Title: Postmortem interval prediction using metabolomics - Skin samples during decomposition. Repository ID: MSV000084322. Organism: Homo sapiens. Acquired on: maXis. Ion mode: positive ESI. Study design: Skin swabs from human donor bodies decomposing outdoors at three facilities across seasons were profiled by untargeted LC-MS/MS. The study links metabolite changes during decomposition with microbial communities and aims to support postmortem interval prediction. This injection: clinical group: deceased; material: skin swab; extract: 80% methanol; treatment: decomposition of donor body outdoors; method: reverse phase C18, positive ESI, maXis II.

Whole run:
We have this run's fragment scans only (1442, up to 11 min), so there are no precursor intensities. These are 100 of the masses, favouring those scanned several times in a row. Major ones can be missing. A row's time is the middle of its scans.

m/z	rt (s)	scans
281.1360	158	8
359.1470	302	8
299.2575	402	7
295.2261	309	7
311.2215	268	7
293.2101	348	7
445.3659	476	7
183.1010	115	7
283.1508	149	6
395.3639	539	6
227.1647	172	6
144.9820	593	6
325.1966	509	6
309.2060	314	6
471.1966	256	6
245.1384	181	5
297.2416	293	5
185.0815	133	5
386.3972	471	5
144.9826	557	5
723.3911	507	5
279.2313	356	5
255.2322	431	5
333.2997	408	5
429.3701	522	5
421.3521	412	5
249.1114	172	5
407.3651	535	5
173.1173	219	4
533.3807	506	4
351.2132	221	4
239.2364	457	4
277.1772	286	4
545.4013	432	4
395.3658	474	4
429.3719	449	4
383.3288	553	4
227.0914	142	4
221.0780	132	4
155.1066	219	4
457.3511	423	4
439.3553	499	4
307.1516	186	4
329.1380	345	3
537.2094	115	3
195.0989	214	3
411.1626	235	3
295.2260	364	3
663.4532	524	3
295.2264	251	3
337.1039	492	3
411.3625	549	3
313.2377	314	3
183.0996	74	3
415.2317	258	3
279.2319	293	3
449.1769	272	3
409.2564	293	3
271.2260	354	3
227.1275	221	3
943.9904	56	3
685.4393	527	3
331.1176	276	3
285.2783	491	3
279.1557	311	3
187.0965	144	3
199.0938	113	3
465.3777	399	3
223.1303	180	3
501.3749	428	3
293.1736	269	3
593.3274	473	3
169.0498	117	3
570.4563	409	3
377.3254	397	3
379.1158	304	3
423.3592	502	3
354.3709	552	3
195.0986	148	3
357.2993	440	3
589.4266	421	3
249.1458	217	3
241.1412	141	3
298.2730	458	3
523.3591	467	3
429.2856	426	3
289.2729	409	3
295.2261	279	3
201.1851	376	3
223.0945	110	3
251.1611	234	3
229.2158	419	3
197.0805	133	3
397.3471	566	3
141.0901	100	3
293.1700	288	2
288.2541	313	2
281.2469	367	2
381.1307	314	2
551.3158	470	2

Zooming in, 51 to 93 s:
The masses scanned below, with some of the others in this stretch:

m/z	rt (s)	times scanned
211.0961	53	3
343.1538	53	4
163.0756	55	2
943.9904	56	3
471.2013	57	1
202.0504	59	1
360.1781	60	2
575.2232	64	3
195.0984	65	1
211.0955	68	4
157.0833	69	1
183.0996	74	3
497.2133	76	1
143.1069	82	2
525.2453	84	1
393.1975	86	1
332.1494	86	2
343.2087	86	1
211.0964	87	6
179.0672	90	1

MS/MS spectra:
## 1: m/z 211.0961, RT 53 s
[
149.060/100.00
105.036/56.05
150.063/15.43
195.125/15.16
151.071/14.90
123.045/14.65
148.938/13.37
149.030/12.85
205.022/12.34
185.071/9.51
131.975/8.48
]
Composition C11H15O4+; not identified further. A better scan would help confirm this.

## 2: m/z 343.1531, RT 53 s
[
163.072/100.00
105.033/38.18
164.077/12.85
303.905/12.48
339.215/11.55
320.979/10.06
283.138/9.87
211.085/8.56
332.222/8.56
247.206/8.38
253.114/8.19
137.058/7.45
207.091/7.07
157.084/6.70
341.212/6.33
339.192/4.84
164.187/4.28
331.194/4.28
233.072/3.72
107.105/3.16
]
Composition C20H23O5+; not identified further. A better scan would help confirm this. Much of the strong signal is not assigned to this ion.

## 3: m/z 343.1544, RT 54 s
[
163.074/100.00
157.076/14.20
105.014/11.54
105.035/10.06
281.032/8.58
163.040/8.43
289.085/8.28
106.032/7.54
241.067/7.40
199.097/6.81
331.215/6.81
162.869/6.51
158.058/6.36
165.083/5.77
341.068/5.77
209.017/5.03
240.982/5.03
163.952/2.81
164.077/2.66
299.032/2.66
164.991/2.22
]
Tentative composition C20H23O5+. Much of the strong signal is not assigned to this ion.

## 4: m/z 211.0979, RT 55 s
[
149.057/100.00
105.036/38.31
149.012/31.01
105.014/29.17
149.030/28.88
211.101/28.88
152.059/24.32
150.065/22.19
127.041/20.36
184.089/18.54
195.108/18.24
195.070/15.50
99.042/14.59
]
Composition C11H15O4+; not identified further. A better scan would help confirm this. Much of the strong signal is not assigned to this ion.

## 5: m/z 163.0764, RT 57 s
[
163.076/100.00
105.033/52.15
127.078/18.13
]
Composition C10H11O2+; not identified further. A better scan would help confirm this.
Peak assignments: m/z 105.033 C7H5O+; m/z 163.076 C10H11O2+ precursor
Chance of each structure: Benzoylacetone, CC(=O)CC(=O)c1ccccc1 as [M+H]+: 0.35; Allyl benzoate, C=CCOC(=O)c1ccccc1 as [M+H]+: 0.18; 3-hydroxypropyl benzoate, O=C(OCCCO)c1ccccc1 as [M+H-H2O]+: 0.05; something else: 0.42

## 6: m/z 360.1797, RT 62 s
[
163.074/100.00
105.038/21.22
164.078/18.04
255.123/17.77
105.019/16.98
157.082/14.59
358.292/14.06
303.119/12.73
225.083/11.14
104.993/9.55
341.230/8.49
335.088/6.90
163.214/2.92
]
[M+NH4]+ of C20H22O5; probably Di(propylene glycol) dibenzoate, CC(COCC(C)OC(=O)c1ccccc1)OC(=O)c1ccccc1 or a near isomer. A better scan would help confirm this.
Peak assignments: m/z 105.019 C3H5O4+; m/z 163.074 C10H11O2+; m/z 255.123 C13H19O5+
Chance of each structure for C20H22O5 [M+NH4]+: Di(propylene glycol) dibenzoate, CC(COCC(C)OC(=O)c1ccccc1)OC(=O)c1ccccc1: 0.46; 2-(2-benzoyloxypropoxy)propyl benzoate, CC(COC(=O)c1ccccc1)OCC(C)OC(=O)c1ccccc1: 0.19; 2-(1-benzoyloxypropan-2-yloxy)propyl benzoate, CC(COC(=O)c1ccccc1)OC(C)COC(=O)c1ccccc1: 0.09; 3-(3-benzoyloxypropoxy)propyl benzoate, O=C(OCCCOCCCOC(=O)c1ccccc1)c1ccccc1: 0.08; something else: 0.18

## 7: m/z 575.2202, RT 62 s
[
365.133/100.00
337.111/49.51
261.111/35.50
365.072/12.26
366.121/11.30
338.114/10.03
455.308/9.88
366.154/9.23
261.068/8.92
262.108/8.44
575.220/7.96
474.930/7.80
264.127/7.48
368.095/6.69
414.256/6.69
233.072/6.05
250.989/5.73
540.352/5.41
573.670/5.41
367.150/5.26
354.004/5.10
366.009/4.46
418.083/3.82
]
Ion C31H36NaO9+, likely [M+Na]+ of C31H36O9; structure open.
Peak assignments: m/z 337.111 C20H17O5+; m/z 365.133 C20H22NaO5+; m/z 367.150 C20H24NaO5+; m/z 575.220 C31H36NaO9+ precursor

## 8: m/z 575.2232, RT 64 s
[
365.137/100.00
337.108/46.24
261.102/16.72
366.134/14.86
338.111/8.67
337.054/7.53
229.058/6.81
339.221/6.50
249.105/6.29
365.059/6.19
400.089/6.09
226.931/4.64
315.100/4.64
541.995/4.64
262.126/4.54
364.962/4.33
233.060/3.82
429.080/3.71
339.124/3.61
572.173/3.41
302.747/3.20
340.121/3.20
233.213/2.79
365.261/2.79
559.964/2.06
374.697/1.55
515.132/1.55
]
Ion C31H36NaO9+, likely [M+Na]+ of C31H36O9; structure open. A better scan would help confirm this.
Peak assignments: m/z 229.058 C6H13O9+

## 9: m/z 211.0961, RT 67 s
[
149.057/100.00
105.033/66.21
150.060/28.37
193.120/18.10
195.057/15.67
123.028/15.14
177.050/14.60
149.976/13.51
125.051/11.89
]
Composition C11H15O4+; not identified further. A better scan would help confirm this.

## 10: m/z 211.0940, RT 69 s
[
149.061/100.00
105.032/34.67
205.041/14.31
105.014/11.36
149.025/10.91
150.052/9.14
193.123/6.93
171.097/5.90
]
Tentatively 2-(2-Hydroxyethoxy)ethyl benzoate, O=C(OCCOCCO)c1ccccc1 (C11H14O4, [M+H]+).
Peak assignments: m/z 105.032 C7H5O+; m/z 149.025 C8H5O3+; m/z 149.061 C9H9O2+
Chance of each structure for C11H14O4 [M+H]+: 2-(2-Hydroxyethoxy)ethyl benzoate, O=C(OCCOCCO)c1ccccc1: 0.62; something else: 0.38

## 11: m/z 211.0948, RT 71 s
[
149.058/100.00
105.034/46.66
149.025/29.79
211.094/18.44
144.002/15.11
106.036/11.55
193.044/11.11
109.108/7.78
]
Likely 2-(2-Hydroxyethoxy)ethyl benzoate, O=C(OCCOCCO)c1ccccc1 (C11H14O4, [M+H]+). Class: Benzene and substituted derivatives. A better scan would help confirm this.
Peak assignments: m/z 105.034 C7H5O+ benzoyl; m/z 149.058 C9H9O2+ (*CCOC(=O)c1ccccc1)
Chance of each structure for C11H14O4 [M+H]+: 2-(2-Hydroxyethoxy)ethyl benzoate, O=C(OCCOCCO)c1ccccc1: 0.76; something else: 0.24

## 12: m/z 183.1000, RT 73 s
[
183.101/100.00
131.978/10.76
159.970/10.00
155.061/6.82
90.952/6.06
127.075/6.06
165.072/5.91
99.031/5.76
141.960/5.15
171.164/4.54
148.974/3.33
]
Tentative composition C10H15O3+. A better scan would help confirm this.

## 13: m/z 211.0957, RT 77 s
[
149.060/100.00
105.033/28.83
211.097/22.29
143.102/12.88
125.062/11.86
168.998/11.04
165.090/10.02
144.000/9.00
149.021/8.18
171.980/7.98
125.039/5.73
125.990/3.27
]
Ion C11H15O4+, likely [M+H]+ of C11H14O4; structure open. A better scan would help confirm this.
Peak assignments: m/z 105.033 C7H5O+; m/z 149.060 C9H9O2+; m/z 165.090 C10H13O2+; m/z 211.097 C11H15O4+ precursor
Chance of each structure for C11H14O4 [M+H]+: 2-(2-Hydroxyethoxy)ethyl benzoate, O=C(OCCOCCO)c1ccccc1: 0.12; something else: 0.88

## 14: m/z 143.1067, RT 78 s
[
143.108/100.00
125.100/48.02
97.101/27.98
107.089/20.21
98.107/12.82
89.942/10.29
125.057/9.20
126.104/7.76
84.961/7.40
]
Composition C8H15O2+; not identified further. A better scan would help confirm this.

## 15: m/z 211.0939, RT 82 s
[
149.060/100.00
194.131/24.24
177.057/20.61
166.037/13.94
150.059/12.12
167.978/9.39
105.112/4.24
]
Likely 2-(2-Hydroxyethoxy)ethyl benzoate, O=C(OCCOCCO)c1ccccc1 (C11H14O4, [M+H]+). A better scan would help confirm this.
Peak assignments: m/z 149.060 C9H9O2+ (*CCOC(=O)c1ccccc1); m/z 177.057 C10H9O3+
Chance of each structure for C11H14O4 [M+H]+: 2-(2-Hydroxyethoxy)ethyl benzoate, O=C(OCCOCCO)c1ccccc1: 0.73; something else: 0.27

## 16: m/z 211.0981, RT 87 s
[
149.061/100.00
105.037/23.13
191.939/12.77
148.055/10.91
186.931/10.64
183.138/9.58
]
Likely 2-(2-Hydroxyethoxy)ethyl benzoate, O=C(OCCOCCO)c1ccccc1 (C11H14O4, [M+H]+). A better scan would help confirm this.
Peak assignments: m/z 149.061 C9H9O2+ (*CCOC(=O)c1ccccc1)
Chance of each structure for C11H14O4 [M+H]+: 2-(2-Hydroxyethoxy)ethyl benzoate, O=C(OCCOCCO)c1ccccc1: 0.76; something else: 0.24

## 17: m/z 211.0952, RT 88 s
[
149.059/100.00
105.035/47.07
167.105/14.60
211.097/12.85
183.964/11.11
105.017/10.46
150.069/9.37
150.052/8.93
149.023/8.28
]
Likely 2-(2-Hydroxyethoxy)ethyl benzoate, O=C(OCCOCCO)c1ccccc1 (C11H14O4, [M+H]+). A better scan would help confirm this.
Peak assignments: m/z 105.017 C3H5O4+; m/z 105.035 C7H5O+ benzoyl; m/z 149.023 C8H5O3+; m/z 149.059 C9H9O2+ (*CCOC(=O)c1ccccc1); m/z 167.105 C10H15O2+; m/z 211.097 C11H15O4+ precursor
Chance of each structure for C11H14O4 [M+H]+: 2-(2-Hydroxyethoxy)ethyl benzoate, O=C(OCCOCCO)c1ccccc1: 0.75; something else: 0.25

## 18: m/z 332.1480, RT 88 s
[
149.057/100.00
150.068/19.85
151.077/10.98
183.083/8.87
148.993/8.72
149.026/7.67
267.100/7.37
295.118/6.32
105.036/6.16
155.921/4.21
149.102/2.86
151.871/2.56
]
Composition C18H22NO5+; not identified further. A better scan would help confirm this. Much of the strong signal is not assigned to this ion.

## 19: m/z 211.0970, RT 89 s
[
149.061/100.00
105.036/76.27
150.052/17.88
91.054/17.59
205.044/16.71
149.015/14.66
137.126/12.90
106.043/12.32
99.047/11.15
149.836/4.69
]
Tentative composition C11H15O4+. A better scan would help confirm this.

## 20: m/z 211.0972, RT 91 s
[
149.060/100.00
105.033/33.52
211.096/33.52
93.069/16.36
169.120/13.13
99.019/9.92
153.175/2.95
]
Ion C11H15O4+, likely [M+H]+ of C11H14O4; structure open.
Peak assignments: m/z 93.069 C7H9+; m/z 105.033 C7H5O+; m/z 149.060 C9H9O2+; m/z 211.096 C11H15O4+ precursor
Chance of each structure for C11H14O4 [M+H]+: 2-(2-Hydroxyethoxy)ethyl benzoate, O=C(OCCOCCO)c1ccccc1: 0.14; 2-(methoxymethoxy)ethyl benzoate, COCOCCOC(=O)c1ccccc1: 0.05; something else: 0.81

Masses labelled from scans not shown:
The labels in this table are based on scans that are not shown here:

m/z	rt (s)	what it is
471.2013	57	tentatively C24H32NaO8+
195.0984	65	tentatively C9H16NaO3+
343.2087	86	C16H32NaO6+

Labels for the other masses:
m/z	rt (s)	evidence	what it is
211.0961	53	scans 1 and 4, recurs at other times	probably C11H15O4+ (perhaps background, or a peak's tail)
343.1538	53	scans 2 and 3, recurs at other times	probably C20H23O5+ (the spectrum may be mixed) (perhaps background, or a peak's tail)
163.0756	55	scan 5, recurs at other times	probably C10H11O2+ (perhaps background, or a peak's tail)
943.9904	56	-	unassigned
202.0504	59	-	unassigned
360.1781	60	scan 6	likely Di(propylene glycol) dibenzoate or an isomer, C20H22O5 [M+NH4]+, usually a lab contaminant
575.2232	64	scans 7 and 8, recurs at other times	probably C31H36O9 [M+Na]+ (perhaps background, or a peak's tail)
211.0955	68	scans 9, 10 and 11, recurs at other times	likely 2-(2-Hydroxyethoxy)ethyl benzoate, C11H14O4 [M+H]+, usually a lab contaminant (perhaps background, or a peak's tail)
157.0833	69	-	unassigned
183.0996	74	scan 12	tentatively C10H15O3+
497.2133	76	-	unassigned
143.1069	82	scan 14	probably C8H15O2+
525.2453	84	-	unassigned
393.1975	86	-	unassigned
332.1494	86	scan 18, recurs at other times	probably C18H22NO5+ (the spectrum may be mixed) (perhaps background, or a peak's tail)
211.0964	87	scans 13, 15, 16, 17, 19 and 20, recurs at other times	likely 2-(2-Hydroxyethoxy)ethyl benzoate, C11H14O4 [M+H]+, usually a lab contaminant (perhaps background, or a peak's tail)
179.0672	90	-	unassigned